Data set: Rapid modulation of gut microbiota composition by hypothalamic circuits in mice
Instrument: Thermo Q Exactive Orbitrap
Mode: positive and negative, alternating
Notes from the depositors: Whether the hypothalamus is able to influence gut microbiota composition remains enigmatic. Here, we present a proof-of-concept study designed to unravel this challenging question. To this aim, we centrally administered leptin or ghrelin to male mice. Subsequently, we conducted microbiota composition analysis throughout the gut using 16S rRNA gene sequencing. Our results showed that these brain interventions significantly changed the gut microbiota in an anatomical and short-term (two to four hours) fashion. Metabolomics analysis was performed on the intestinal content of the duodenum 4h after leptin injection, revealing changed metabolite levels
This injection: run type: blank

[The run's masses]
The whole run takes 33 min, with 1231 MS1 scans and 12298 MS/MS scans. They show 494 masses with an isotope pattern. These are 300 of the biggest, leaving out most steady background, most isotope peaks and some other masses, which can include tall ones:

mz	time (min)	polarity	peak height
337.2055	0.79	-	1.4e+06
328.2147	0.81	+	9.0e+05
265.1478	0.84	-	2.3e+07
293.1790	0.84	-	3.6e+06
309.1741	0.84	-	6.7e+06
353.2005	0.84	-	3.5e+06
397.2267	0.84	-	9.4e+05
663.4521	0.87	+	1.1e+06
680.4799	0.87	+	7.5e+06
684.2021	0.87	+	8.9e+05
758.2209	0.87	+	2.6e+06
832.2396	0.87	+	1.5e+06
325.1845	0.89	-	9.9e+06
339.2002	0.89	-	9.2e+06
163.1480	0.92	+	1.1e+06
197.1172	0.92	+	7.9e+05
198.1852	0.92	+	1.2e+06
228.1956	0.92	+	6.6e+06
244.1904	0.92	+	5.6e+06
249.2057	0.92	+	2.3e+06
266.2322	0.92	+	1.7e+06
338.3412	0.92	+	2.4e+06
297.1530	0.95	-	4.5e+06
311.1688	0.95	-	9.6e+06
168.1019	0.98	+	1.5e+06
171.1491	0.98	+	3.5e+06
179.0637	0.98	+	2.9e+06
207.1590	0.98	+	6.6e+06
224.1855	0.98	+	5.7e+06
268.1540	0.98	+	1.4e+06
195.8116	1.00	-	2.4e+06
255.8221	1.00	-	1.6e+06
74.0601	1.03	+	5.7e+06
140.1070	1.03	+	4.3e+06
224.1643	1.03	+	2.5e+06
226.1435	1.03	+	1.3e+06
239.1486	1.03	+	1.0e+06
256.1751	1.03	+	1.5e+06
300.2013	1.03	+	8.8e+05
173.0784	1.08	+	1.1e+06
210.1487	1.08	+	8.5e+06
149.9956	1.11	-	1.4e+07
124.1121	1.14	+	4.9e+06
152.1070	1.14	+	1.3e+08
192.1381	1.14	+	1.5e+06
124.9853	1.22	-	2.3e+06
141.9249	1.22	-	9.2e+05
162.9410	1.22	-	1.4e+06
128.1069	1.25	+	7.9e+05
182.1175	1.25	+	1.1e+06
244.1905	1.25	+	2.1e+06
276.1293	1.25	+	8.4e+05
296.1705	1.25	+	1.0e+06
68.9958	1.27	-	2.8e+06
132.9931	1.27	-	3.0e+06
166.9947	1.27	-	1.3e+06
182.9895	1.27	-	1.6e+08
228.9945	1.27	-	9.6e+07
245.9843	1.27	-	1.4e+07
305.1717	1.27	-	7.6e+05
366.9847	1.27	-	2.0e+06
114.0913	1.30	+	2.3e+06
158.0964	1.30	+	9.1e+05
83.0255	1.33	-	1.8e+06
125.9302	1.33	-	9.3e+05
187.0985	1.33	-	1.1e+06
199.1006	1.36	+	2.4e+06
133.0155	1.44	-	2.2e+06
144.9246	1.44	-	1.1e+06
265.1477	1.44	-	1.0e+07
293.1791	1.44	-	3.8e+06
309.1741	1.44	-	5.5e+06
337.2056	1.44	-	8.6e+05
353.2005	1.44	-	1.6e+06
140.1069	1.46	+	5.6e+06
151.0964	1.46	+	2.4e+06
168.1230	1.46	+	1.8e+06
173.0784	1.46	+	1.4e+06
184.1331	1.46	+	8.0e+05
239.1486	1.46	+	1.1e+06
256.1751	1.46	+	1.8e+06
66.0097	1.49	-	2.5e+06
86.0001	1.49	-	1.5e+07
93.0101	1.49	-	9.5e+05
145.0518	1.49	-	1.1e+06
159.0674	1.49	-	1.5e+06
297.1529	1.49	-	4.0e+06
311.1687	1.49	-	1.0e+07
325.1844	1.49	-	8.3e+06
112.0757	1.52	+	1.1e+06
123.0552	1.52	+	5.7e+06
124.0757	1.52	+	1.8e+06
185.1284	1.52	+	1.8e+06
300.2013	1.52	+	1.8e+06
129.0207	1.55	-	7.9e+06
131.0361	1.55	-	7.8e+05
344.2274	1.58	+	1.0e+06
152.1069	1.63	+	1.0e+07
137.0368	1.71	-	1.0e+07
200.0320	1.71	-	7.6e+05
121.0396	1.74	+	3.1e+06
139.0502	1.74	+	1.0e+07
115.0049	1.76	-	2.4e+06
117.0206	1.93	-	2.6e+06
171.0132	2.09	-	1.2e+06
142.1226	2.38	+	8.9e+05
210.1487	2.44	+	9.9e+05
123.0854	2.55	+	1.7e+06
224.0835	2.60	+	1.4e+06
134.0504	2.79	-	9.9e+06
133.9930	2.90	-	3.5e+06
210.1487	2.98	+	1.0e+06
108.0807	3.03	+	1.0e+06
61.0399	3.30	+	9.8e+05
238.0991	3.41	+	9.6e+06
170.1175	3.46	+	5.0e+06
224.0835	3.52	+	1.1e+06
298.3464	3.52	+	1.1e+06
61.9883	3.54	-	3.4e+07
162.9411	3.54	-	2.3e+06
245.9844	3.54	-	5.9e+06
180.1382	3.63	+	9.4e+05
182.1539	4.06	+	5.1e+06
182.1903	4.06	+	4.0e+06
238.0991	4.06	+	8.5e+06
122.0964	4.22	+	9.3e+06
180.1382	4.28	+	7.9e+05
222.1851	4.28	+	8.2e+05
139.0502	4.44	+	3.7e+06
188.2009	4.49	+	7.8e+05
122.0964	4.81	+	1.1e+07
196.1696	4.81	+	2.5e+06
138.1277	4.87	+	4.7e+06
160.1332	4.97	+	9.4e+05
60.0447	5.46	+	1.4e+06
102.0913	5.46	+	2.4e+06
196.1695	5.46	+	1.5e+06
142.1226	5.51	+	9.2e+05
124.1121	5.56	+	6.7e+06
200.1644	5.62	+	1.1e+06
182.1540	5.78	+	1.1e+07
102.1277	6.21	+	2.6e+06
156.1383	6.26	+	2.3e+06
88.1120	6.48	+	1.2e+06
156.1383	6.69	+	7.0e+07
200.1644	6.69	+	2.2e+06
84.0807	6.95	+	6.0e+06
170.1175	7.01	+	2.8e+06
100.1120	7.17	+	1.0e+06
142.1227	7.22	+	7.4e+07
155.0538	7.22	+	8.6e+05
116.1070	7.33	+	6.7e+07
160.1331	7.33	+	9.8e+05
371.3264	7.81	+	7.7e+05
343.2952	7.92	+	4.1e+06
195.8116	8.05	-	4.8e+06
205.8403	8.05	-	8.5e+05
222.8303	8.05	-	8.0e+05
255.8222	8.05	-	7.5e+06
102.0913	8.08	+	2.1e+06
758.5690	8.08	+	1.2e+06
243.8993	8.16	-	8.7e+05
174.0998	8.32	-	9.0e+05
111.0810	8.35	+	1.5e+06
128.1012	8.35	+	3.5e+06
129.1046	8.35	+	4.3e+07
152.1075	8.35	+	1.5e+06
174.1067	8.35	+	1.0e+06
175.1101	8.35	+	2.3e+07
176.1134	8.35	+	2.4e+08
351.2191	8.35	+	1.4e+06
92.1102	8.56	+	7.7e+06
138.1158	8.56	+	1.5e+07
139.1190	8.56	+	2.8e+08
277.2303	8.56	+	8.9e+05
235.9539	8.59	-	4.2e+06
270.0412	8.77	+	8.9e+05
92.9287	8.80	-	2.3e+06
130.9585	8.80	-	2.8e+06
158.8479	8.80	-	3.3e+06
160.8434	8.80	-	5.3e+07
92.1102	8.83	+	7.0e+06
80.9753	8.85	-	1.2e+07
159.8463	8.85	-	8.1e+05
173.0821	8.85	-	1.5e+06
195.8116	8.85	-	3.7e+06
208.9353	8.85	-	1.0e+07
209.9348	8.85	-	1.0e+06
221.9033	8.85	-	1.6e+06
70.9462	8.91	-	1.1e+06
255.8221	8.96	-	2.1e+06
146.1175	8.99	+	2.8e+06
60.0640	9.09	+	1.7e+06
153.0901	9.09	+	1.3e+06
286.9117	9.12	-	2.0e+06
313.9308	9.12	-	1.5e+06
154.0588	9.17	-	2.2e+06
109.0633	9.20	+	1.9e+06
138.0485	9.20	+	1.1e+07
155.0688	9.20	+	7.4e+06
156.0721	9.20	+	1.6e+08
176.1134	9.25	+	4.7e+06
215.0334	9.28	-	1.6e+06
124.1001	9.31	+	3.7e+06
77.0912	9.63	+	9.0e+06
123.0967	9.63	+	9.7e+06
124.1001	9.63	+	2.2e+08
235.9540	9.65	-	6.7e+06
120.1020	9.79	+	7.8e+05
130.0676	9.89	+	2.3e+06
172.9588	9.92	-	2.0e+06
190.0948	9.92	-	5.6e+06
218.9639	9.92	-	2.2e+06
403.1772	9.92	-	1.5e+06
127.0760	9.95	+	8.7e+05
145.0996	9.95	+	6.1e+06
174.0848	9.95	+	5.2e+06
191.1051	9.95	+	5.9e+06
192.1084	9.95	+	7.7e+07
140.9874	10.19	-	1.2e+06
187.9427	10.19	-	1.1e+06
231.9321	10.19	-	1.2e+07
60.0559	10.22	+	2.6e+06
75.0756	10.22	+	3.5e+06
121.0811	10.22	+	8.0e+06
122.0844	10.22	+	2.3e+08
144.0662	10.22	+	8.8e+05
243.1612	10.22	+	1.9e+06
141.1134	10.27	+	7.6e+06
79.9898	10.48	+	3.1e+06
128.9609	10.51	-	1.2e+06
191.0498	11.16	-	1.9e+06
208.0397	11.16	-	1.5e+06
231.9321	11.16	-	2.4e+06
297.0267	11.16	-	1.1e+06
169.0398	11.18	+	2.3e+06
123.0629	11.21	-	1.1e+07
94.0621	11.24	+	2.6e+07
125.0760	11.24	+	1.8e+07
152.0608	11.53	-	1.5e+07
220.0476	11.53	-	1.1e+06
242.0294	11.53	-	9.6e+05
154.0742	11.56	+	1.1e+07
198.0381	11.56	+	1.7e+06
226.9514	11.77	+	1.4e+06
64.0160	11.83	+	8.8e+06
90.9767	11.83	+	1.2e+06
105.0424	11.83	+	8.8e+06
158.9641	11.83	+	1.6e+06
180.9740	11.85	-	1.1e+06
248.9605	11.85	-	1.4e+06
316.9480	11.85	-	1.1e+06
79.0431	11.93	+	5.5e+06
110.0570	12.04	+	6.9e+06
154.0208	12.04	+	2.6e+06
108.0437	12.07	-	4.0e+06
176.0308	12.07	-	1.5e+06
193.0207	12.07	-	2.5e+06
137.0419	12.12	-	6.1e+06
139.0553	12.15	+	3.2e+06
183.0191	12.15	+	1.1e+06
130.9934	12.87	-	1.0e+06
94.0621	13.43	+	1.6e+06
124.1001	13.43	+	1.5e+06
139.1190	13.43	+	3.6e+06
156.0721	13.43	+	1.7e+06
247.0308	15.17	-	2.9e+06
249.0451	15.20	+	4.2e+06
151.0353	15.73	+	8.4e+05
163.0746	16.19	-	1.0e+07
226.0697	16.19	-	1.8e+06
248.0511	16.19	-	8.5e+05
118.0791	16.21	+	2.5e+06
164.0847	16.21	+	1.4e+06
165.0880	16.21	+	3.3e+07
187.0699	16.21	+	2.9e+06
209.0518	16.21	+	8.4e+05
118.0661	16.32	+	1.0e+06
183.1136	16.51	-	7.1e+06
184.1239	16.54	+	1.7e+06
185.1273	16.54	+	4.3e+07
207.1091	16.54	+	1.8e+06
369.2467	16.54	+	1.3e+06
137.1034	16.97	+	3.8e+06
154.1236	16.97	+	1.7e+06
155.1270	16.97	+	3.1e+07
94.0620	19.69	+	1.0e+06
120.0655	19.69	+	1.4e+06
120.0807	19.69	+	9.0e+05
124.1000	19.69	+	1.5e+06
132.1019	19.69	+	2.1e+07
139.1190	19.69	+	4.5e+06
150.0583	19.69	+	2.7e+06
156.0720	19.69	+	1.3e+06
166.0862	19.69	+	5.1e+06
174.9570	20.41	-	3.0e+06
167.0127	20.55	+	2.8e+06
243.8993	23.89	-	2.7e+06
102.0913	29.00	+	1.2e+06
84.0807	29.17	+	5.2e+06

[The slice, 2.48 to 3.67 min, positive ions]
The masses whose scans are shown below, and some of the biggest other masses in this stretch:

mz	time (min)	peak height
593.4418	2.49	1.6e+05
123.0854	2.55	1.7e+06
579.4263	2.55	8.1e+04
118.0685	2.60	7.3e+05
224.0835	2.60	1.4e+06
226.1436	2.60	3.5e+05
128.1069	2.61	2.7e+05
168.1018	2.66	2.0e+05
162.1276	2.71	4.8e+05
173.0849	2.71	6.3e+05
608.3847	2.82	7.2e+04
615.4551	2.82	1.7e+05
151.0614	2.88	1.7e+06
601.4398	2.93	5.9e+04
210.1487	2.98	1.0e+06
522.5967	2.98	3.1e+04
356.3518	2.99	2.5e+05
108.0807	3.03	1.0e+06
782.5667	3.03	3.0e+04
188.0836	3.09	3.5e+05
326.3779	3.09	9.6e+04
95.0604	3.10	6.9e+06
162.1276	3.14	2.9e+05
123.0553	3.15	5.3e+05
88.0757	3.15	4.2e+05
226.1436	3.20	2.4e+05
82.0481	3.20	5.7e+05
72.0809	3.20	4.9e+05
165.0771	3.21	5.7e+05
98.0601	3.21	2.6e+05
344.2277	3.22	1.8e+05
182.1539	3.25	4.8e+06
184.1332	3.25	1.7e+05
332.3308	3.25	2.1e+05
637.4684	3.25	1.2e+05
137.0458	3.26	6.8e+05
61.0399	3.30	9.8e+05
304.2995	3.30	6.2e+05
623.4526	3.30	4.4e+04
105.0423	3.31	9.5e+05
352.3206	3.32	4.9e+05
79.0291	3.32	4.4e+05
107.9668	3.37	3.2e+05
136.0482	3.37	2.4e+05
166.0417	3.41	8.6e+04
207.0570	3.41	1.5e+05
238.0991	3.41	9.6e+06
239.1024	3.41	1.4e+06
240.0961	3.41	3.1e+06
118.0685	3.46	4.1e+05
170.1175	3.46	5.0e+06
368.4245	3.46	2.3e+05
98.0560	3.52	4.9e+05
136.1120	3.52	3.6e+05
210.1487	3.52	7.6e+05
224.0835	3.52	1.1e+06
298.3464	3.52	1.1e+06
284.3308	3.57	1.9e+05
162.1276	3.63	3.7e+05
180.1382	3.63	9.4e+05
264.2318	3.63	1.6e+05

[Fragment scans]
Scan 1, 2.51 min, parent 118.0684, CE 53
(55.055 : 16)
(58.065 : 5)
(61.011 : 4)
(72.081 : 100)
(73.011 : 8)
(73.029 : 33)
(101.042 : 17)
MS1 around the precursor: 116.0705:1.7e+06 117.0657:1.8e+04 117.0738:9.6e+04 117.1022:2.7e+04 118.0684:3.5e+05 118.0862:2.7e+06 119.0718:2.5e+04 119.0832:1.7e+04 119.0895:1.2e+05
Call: C5H12NS+; most likely C5H11NS as [M+H]+. No structure assigned. (p = 0.95).
Fragment ions:
- 55.055 C4H7+ loss of CH5NS
- 58.065 C3H8N+ loss of C2H4S
- 61.011 C2H5S+ loss of C3H7N
- 72.081 C4H10N+ loss of CH2S
- 73.011 C3H5S+ loss of C2H7N
- 101.042 C5H9S+ loss of NH3

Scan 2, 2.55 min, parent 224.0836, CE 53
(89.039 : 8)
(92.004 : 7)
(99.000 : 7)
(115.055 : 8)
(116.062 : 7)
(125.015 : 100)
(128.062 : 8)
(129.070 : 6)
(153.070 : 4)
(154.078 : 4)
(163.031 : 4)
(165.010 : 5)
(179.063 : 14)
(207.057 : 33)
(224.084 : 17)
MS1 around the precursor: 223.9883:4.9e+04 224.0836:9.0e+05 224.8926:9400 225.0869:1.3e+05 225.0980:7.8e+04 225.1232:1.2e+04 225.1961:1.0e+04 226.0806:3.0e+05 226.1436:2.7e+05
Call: Composition C12H15ClNO+; not identified further. (p = 1.00). Likely class: Benzene and substituted derivatives.
Fragment ions:
- 89.039 C7H5+ loss of C5H10ClNO
- 99.000 C5H4Cl+ loss of C7H11NO
- 115.055 C9H7+ loss of C3H8ClNO
- 125.015 C7H6Cl+ loss of C5H9NO
- 129.070 C10H9+ loss of C2H6ClNO
- 163.031 C10H8Cl+ loss of C2H7NO
- 165.010 C9H6ClO+ loss of C3H9N
- 179.063 C11H12Cl+ loss of CH3NO
- 207.057 C12H12ClO+ loss of NH3
- 224.084 C12H15ClNO+ precursor

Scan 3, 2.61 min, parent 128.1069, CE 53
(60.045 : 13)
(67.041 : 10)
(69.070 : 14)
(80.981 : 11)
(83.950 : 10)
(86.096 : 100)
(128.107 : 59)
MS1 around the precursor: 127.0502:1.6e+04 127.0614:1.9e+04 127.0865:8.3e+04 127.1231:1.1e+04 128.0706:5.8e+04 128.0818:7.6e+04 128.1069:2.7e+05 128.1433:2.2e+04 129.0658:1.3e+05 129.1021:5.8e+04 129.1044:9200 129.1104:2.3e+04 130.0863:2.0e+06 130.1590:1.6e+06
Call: Composition C7H14NO+; not identified further. (p = 0.99).
Chance of each structure for C7H13NO [M+H]+:
- N-pent-4-enylacetamide, C=CCCCNC(C)=O: 0.16
- N-[(E)-pent-2-en-2-yl]acetamide, CCC=C(C)NC(C)=O: 0.03
- none of these: 0.81
Fragment ions:
- 60.045 C2H6NO+ loss of C5H8
- 69.070 C5H9+ loss of C2H5NO
- 86.096 C5H12N+ loss of C2H2O
- 128.107 C7H14NO+ precursor

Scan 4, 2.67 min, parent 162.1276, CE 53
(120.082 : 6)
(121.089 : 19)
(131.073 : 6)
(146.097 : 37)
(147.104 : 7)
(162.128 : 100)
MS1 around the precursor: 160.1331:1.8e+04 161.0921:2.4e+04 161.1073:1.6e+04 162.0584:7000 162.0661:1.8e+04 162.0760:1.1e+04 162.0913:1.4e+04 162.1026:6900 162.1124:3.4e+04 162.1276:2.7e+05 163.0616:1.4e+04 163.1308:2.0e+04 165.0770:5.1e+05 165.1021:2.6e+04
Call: C11H16N+; most likely C11H15N as [M+H]+. No structure assigned. (p = 0.86).
Fragment ions:
- 120.082 C8H10N+ loss of C3H6
- 121.089 C8H11N+•
- 146.097 C10H12N+ loss of CH4
- 147.104 C10H13N+•
- 162.128 C11H16N+ precursor

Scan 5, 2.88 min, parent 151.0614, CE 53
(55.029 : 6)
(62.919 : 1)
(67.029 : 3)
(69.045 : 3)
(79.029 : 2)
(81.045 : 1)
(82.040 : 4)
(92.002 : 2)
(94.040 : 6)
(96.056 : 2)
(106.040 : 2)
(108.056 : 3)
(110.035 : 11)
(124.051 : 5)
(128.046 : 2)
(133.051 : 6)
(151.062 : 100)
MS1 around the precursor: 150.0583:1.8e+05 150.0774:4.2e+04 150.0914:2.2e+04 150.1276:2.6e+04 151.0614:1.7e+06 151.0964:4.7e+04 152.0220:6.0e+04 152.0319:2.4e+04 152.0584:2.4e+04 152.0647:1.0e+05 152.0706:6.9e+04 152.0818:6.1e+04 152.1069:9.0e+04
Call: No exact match. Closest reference: 1-Methylxanthine, Cn1c(=O)[nH]c2[nH]cnc2c1=O ([M+H]+ 167.0564), shifted by -15.9949 (-O). Ion C6H7N4O+, neutral C6H6N4O. The link is tentative.
Fragment ions:
- 55.029 C2H3N2+ loss of C4H4N2O
- 67.029 C3H3N2+ loss of C3H4N2O
- 69.045 C3H5N2+ loss of C3H2N2O
- 79.029 C4H3N2+ loss of C2H4N2O
- 81.045 C4H5N2+ loss of C2H2N2O
- 82.040 C3H4N3+ loss of C3H3NO
- 94.040 C4H4N3+ loss of C2H3NO
- 96.056 C4H6N3+ loss of C2HNO
- 106.040 C5H4N3+ loss of CH3NO
- 108.056 C5H6N3+ loss of HNCO
- 110.035 C4H4N3O+ loss of C2H3N
- 124.051 C5H6N3O+ loss of HCN
- 133.051 C6H5N4+ loss of H2O
- 151.062 C6H7N4O+ precursor

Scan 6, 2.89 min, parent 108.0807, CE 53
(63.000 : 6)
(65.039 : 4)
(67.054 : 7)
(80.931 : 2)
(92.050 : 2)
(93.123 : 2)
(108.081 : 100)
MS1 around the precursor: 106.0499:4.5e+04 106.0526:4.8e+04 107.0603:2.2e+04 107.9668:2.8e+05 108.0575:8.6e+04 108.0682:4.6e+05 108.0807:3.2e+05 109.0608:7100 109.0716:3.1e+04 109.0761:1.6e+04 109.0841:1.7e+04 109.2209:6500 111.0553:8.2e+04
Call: Composition C7H10N+; not identified further. (p = 1.00).
Fragment ions:
- 65.039 C5H5+ loss of C2H5N
- 67.054 C5H7+ loss of C2H3N
- 92.050 C6H6N+ loss of CH4
- 108.081 C7H10N+ precursor

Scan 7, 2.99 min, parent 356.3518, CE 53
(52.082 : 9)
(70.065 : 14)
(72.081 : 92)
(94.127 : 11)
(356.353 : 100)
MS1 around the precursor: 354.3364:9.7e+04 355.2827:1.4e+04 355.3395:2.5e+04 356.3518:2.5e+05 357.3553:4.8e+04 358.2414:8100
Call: Composition C22H46NO2+; not identified further. (p = 0.93).
Fragment ions:
- 70.065 C4H8N+
- 72.081 C4H10N+
- 356.353 C22H46NO2+ precursor

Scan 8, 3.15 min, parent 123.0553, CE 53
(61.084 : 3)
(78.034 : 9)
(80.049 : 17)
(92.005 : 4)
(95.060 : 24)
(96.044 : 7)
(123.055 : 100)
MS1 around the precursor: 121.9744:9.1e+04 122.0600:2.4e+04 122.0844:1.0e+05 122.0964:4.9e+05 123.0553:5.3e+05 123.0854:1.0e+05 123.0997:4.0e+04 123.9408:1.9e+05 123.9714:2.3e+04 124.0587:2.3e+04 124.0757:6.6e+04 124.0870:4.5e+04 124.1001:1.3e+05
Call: [M+H]+ of C6H6N2O, probably Nicotinamide, NC(=O)c1cccnc1. (p = 0.85). Likely class: Pyridines and derivatives. A better scan would help confirm this.
Chance of each structure for C6H6N2O [M+H]+:
- Nicotinamide, NC(=O)c1cccnc1: 0.85
- none of these: 0.15
Fragment ions:
- 78.034 C5H4N+ loss of CH3NO
- 80.049 C5H6N+ loss of HNCO
- 95.060 C5H7N2+ loss of CO
- 96.044 C5H6NO+ loss of HCN
- 123.055 C6H7N2O+ precursor

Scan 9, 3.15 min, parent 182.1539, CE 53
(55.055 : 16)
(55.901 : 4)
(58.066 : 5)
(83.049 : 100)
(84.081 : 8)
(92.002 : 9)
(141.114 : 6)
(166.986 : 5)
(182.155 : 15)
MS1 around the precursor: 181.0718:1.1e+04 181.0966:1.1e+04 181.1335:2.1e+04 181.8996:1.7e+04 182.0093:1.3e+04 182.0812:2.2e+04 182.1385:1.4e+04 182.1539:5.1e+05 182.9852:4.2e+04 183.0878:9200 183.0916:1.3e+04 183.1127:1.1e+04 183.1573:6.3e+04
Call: Composition C11H20NO+; not identified further. (p = 0.99).
Chance of each structure for C11H20NO [M]+:
- CC(C)=CC(=O)C1CCC[N+]1(C)C (in silico): 0.10
- none of these: 0.90
Fragment ions:
- 55.055 C4H7+ loss of C7H13NO
- 58.066 C3H8N+ loss of C8H12O
- 83.049 C5H7O+ loss of C6H13N
- 84.081 C5H10N+ loss of C6H10O
- 182.155 C11H20NO+ precursor

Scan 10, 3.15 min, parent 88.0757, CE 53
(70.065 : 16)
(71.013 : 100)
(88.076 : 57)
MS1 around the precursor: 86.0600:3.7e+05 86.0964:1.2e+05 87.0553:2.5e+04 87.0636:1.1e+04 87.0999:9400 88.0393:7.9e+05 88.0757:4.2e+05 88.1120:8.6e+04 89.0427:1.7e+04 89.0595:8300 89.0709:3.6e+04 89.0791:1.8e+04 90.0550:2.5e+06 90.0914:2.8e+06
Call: Composition C4H10NO+; not identified further. A better scan would help confirm this. Some main peaks are unassigned, so the spectrum may be mixed. The spectrum may be mixed.

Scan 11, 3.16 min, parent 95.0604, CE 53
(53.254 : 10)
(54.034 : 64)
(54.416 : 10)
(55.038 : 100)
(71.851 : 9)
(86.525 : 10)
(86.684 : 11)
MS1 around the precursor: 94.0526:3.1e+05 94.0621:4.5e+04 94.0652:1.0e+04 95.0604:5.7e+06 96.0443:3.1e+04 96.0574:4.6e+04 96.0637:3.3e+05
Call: Composition C5H7N2+; not identified further. Some main peaks are unassigned, so the spectrum may be mixed.

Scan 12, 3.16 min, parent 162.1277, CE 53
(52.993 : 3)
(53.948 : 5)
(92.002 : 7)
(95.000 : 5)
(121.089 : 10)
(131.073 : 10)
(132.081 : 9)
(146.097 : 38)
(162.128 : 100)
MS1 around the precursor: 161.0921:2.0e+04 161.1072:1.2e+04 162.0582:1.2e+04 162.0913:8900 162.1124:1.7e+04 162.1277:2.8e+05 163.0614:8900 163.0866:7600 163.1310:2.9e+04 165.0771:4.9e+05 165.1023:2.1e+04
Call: Composition C11H16N+; not identified further. (p = 0.99).
Fragment ions:
- 121.089 C8H11N+•
- 132.081 C9H10N+ loss of C2H6
- 146.097 C10H12N+ loss of CH4
- 162.128 C11H16N+ precursor

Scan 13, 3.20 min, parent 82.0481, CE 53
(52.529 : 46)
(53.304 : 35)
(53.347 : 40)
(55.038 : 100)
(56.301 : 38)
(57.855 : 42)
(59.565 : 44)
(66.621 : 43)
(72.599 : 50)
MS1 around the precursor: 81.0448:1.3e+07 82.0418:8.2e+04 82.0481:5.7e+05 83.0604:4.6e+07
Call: Composition C4H5N2+; not identified further. What was isolated is the M+1 isotope of that ion.

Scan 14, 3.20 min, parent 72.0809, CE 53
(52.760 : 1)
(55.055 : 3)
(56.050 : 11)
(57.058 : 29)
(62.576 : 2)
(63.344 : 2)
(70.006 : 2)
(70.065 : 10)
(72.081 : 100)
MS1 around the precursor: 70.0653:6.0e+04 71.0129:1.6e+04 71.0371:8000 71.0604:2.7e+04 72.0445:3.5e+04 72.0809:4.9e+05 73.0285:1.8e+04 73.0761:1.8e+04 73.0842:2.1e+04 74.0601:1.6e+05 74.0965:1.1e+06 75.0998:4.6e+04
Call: Composition C4H10N+; not identified further. (p = 1.00).
Fragment ions:
- 55.055 C4H7+ loss of NH3
- 56.050 C3H6N+ loss of CH4
- 72.081 C4H10N+ precursor

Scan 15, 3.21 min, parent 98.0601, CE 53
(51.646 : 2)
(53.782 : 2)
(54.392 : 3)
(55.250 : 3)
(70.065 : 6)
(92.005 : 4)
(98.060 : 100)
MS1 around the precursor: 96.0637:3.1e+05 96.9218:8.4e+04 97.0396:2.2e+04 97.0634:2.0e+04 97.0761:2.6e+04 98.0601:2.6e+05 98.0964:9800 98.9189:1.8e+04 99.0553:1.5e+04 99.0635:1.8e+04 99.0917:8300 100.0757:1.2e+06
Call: Best ion formula, uncertain: C5H8NO+. A better scan would help confirm this.

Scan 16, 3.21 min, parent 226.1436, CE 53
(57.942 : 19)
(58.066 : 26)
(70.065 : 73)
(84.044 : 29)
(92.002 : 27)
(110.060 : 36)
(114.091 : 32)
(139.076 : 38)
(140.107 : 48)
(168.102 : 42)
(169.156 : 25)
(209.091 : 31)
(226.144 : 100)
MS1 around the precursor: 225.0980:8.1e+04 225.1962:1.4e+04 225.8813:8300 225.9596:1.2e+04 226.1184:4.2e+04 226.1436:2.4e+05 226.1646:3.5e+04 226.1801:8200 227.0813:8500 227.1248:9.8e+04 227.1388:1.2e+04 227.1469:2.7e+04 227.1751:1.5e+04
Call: Best ion formula, uncertain: C12H20NO3+. (p = 0.89).
Fragment ions:
- 58.066 C3H8N+ loss of C9H12O3
- 70.065 C4H8N+ loss of C8H12O3
- 84.044 C4H6NO+ loss of C8H14O2
- 110.060 C6H8NO+ loss of C6H12O2
- 114.091 C6H12NO+ loss of C6H8O2
- 139.076 C8H11O2+ loss of C4H9NO
- 140.107 C8H14NO+ loss of C4H6O2
- 168.102 C9H14NO2+ loss of C3H6O
- 226.144 C12H20NO3+ precursor

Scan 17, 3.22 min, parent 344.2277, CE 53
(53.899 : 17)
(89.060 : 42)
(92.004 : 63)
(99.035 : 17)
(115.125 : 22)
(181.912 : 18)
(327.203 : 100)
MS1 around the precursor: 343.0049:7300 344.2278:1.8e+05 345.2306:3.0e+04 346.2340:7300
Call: Best structure, with high confidence: heptaethylene glycol, OCCOCCOCCOCCOCCOCCOCCO (C14H30O8, [M+NH4]+). (p = 0.91). Likely class: Organooxygen compounds. A better scan would help confirm this.
Chance of each structure for C14H30O8 [M+NH4]+:
- heptaethylene glycol, OCCOCCOCCOCCOCCOCCOCCO: 0.91
- none of these: 0.09
Fragment ions:
- 89.060 C4H9O2+ (*CCOCCO)
- 327.203 C14H31O8+ loss of NH3

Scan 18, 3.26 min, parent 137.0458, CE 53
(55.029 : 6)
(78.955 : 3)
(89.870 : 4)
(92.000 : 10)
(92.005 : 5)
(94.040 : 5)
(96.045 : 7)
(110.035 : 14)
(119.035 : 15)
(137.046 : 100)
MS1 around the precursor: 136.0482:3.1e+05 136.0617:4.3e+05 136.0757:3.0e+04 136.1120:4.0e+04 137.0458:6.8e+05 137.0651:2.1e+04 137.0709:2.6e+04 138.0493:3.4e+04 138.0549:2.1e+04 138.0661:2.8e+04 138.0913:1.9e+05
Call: [M+H]+ of C5H4N4O, probably Hypoxanthine, Oc1ncnc2nc[nH]c12. (p = 0.76).
Chance of each structure for C5H4N4O [M+H]+:
- Hypoxanthine, Oc1ncnc2nc[nH]c12: 0.76
- Allopurinol, Oc1ncnc2n[nH]cc12: 0.05
- none of these: 0.19
Fragment ions:
- 55.029 C2H3N2+ loss of C3H2N2O
- 92.000 C4N2O+•
- 94.040 C4H4N3+ loss of HNCO
- 110.035 C4H4N3O+ loss of HCN
- 119.035 C5H3N4+ loss of H2O
- 137.046 C5H5N4O+ precursor

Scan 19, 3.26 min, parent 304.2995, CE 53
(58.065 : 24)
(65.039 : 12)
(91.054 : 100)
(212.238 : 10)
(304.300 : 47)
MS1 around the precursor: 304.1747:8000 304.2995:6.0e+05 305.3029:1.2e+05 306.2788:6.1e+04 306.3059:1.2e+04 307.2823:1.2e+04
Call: Composition C21H38N+; not identified further. (p = 1.00). Likely class: Benzene and substituted derivatives.
Fragment ions:
- 58.065 C3H8N+
- 65.039 C5H5+
- 91.054 C7H7+
- 212.238 C14H30N+ loss of C7H8
- 304.300 C21H38N+ precursor

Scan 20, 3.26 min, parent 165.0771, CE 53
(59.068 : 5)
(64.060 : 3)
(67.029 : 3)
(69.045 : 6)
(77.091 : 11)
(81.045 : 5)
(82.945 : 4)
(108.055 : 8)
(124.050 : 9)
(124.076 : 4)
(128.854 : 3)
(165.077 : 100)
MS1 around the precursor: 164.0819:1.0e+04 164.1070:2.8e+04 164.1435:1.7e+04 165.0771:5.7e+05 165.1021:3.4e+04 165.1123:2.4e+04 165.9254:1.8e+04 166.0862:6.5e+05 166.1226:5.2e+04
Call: Composition C7H9N4O+; not identified further. (p = 0.97).
Fragment ions:
- 67.029 C3H3N2+ loss of C4H6N2O
- 69.045 C3H5N2+ loss of C4H4N2O
- 81.045 C4H5N2+ loss of C3H4N2O
- 108.055 C5H6N3+ loss of C2H3NO
- 124.050 C5H6N3O+ loss of C2H3N
- 165.077 C7H9N4O+ precursor

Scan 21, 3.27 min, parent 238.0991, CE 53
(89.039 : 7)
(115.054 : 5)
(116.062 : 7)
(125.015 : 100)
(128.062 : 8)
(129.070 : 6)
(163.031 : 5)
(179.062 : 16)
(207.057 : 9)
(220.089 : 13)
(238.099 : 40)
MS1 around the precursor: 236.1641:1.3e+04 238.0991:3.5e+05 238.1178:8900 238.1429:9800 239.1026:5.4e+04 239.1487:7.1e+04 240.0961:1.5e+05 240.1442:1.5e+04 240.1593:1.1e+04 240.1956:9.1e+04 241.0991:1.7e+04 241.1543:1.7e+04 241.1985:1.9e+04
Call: [M+H]+ of C13H16ClNO. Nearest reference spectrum Ketamine, C1CCCC(=O)C1(NC)c1ccccc1Cl; the fit is partial, so an isomer is as likely. (Benzene and substituted derivatives).
Fragment ions:
- 115.054 C9H7+ loss of C4H10ClNO
- 125.015 C7H6Cl+ loss of C6H11NO
- 129.070 C10H9+ loss of C3H8ClNO
- 163.031 C10H8Cl+ loss of C3H9NO
- 179.062 C11H12Cl+ loss of C2H5NO
- 207.057 C12H12ClO+ loss of CH5N
- 220.089 C13H15ClN+ loss of H2O
- 238.099 C13H17ClNO+ precursor

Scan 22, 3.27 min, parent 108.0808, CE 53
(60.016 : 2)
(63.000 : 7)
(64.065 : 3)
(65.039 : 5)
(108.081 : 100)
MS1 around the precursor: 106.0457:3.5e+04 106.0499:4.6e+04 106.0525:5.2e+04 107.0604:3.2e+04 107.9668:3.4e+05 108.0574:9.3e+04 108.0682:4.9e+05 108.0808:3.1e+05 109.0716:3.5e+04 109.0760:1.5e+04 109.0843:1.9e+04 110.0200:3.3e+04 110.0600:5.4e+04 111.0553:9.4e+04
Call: Best ion formula, uncertain: C7H10N+. The spectrum may be mixed.

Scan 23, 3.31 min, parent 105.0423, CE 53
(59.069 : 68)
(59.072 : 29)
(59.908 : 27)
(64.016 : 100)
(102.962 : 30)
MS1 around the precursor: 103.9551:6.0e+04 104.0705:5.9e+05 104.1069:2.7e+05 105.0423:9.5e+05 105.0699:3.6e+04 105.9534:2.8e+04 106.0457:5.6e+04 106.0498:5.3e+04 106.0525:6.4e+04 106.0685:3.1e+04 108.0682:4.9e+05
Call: Best ion formula, uncertain: C4H6N2Na+.

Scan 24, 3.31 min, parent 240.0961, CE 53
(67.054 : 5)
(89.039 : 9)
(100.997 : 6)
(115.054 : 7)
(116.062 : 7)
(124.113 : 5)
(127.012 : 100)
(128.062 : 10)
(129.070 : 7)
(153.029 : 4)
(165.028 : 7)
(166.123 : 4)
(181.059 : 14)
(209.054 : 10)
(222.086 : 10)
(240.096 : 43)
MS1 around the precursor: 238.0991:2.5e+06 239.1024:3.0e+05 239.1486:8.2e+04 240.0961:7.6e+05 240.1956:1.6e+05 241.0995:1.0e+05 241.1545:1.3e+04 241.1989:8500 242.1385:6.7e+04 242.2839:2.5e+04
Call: Composition C13H17ClNO+; not identified further. What was isolated is the M+2 isotope of that ion.

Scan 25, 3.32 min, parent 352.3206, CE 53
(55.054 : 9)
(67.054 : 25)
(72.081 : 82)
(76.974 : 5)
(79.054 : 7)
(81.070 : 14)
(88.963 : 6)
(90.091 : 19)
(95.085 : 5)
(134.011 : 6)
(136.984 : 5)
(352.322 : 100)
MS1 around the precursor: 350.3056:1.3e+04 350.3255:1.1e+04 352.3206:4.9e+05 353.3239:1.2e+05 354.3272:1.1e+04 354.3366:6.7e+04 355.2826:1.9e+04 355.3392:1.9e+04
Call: [M+H]+ of C22H41NO2; a weak lead is 2-(dimethylamino)ethyl (9Z,12Z)-octadeca-9,12-dienoate, CCCCCC=CCC=CCCCCCCCC(=O)OCCN(C)C or something close to it. (p = 0.54). Likely class: Fatty Acyls.
Fragment ions:
- 55.054 C4H7+
- 67.054 C5H7+
- 72.081 C4H10N+
- 79.054 C6H7+
- 81.070 C6H9+
- 90.091 C4H12NO+
- 95.085 C7H11+
- 352.322 C22H42NO2+ precursor

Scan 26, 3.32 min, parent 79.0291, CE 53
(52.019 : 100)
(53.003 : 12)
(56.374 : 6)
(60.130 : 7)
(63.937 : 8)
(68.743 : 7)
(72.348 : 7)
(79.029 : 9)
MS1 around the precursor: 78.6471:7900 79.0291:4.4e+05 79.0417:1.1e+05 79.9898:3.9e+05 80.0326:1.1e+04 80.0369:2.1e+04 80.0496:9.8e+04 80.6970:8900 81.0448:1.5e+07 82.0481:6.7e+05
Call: C4H3N2+; most likely C4H2N2 as [M+H]+. No structure assigned. (p = 0.87).
Chance of each structure for C4H2N2 [M+H]+:
- fumaronitrile, N#CC=CC#N: 0.15
- none of these: 0.85
Fragment ions:
- 52.019 C3H2N+ loss of HCN
- 79.029 C4H3N2+ precursor

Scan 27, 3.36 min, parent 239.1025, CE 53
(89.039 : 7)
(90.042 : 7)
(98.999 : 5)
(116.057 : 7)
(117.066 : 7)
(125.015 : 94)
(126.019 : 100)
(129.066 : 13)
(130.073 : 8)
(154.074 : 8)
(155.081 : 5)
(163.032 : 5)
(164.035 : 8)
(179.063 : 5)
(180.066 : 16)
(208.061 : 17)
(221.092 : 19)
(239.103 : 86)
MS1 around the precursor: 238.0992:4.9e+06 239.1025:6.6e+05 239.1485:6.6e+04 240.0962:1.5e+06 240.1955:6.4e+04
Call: Composition C13H17ClNO+; not identified further. What was isolated is the M+1 isotope of that ion.

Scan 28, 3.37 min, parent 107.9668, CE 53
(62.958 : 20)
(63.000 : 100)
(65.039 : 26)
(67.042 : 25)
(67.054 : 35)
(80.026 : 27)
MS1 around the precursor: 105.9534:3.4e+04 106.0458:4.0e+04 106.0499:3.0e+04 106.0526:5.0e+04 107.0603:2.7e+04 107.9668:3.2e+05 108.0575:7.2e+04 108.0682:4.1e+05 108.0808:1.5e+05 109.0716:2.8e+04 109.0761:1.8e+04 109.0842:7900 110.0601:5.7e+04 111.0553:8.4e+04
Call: Unknown. The spectrum may be mixed.

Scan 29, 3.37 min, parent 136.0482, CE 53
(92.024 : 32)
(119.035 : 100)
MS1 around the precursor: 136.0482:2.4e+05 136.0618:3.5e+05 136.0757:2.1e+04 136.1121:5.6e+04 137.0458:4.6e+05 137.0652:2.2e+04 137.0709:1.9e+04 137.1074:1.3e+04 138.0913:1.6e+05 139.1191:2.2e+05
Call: Composition C4H7N3NaO+; not identified further. Another ion of the same compound would help confirm this. The spectrum may be mixed.

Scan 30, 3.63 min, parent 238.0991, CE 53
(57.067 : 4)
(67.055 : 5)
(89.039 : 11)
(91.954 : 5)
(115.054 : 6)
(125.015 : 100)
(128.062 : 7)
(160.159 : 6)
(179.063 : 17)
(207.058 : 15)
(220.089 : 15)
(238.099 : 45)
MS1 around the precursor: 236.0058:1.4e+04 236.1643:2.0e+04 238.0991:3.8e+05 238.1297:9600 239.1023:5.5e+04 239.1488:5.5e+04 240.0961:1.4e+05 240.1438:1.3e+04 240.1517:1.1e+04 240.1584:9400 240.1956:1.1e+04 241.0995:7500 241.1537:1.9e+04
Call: Tentative: Ketamine (C13H16ClNO, [M+H]+), C1(=O)CCCCC1(NC)c1ccccc1Cl, or a close isomer. Compound class: Benzenoids / Benzene and substituted derivatives.
Fragment ions:
- 67.055 C5H7+ loss of C8H10ClNO
- 115.054 C9H7+ loss of C4H10ClNO
- 125.015 C7H6Cl+ loss of C6H11NO
- 179.063 C11H12Cl+ loss of C2H5NO
- 207.058 C12H12ClO+ loss of CH5N
- 220.089 C13H15ClN+ loss of H2O
- 238.099 C13H17ClNO+ precursor

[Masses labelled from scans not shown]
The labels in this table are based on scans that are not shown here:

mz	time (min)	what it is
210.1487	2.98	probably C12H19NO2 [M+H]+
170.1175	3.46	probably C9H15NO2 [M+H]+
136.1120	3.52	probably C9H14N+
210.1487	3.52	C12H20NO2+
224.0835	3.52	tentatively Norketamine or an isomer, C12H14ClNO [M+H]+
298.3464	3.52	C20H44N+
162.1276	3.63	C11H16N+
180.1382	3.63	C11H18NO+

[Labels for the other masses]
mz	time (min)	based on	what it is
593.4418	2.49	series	probably a PEG-type polymer or detergent, one of a series with steps of C2H4O
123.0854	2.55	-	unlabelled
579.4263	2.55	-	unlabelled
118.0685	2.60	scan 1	probably C5H11NS [M+H]+
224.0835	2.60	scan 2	C12H15ClNO+
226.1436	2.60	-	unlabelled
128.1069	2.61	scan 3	C7H14NO+
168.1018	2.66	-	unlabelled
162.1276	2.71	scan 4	probably C11H15N [M+H]+
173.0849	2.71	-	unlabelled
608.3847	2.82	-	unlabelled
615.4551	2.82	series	probably a PEG-type polymer or detergent, one of a series with steps of C2H4O
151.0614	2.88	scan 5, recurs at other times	probably C6H6N4O [M+H]+ (perhaps background, or a peak's tail)
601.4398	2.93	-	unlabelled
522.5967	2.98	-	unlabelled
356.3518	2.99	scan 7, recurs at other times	C22H46NO2+ (perhaps background, or a peak's tail)
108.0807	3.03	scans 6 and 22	C7H10N+
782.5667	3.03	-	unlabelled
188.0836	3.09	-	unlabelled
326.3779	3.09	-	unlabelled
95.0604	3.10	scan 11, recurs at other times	probably C5H7N2+ (the spectrum may be mixed) (perhaps background, or a peak's tail)
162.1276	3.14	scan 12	C11H16N+
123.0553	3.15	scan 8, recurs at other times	likely Nicotinamide, C6H6N2O [M+H]+ (perhaps background, or a peak's tail)
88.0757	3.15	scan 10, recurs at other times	probably C4H10NO+ (the spectrum may be mixed) (perhaps background, or a peak's tail)
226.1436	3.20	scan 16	tentatively C12H20NO3+
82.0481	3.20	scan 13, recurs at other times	perhaps an isotope peak of C4H5N2+ (perhaps background, or a peak's tail)
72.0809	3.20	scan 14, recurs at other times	C4H10N+ (perhaps background, or a peak's tail)
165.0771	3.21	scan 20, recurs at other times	C7H9N4O+ (perhaps background, or a peak's tail)
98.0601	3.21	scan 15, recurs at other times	tentatively C5H8NO+ (perhaps background, or a peak's tail)
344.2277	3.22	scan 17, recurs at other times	likely heptaethylene glycol, C14H30O8 [M+NH4]+, usually a lab contaminant (perhaps background, or a peak's tail)
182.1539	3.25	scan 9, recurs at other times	C11H20NO+ (perhaps background, or a peak's tail)
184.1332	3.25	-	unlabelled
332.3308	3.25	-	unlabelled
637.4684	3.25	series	probably a PEG-type polymer or detergent, one of a series with steps of C2H4O
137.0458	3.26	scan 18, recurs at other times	likely Hypoxanthine, C5H4N4O [M+H]+ (perhaps background, or a peak's tail)
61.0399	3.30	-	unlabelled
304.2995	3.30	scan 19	C21H38N+
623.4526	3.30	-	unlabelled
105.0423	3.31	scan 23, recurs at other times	tentatively C4H6N2Na+ (perhaps background, or a peak's tail)
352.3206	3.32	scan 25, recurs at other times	tentatively 2-(dimethylamino)ethyl (9Z,12Z)-octadeca-9,12-dienoate or an isomer, C22H41NO2 [M+H]+ (perhaps background, or a peak's tail)
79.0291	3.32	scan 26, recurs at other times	probably C4H2N2 [M+H]+ (perhaps background, or a peak's tail)
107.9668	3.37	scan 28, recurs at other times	unlabelled (perhaps background, or a peak's tail)
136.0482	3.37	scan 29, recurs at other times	probably C4H7N3NaO+ (the spectrum may be mixed) (perhaps background, or a peak's tail)
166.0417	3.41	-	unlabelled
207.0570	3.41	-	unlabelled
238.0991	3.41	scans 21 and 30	tentatively Ketamine or an isomer, C13H16ClNO [M+H]+
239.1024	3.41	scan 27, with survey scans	probably an isotope peak of 238.0991
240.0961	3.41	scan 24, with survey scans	probably an isotope peak of 238.0991
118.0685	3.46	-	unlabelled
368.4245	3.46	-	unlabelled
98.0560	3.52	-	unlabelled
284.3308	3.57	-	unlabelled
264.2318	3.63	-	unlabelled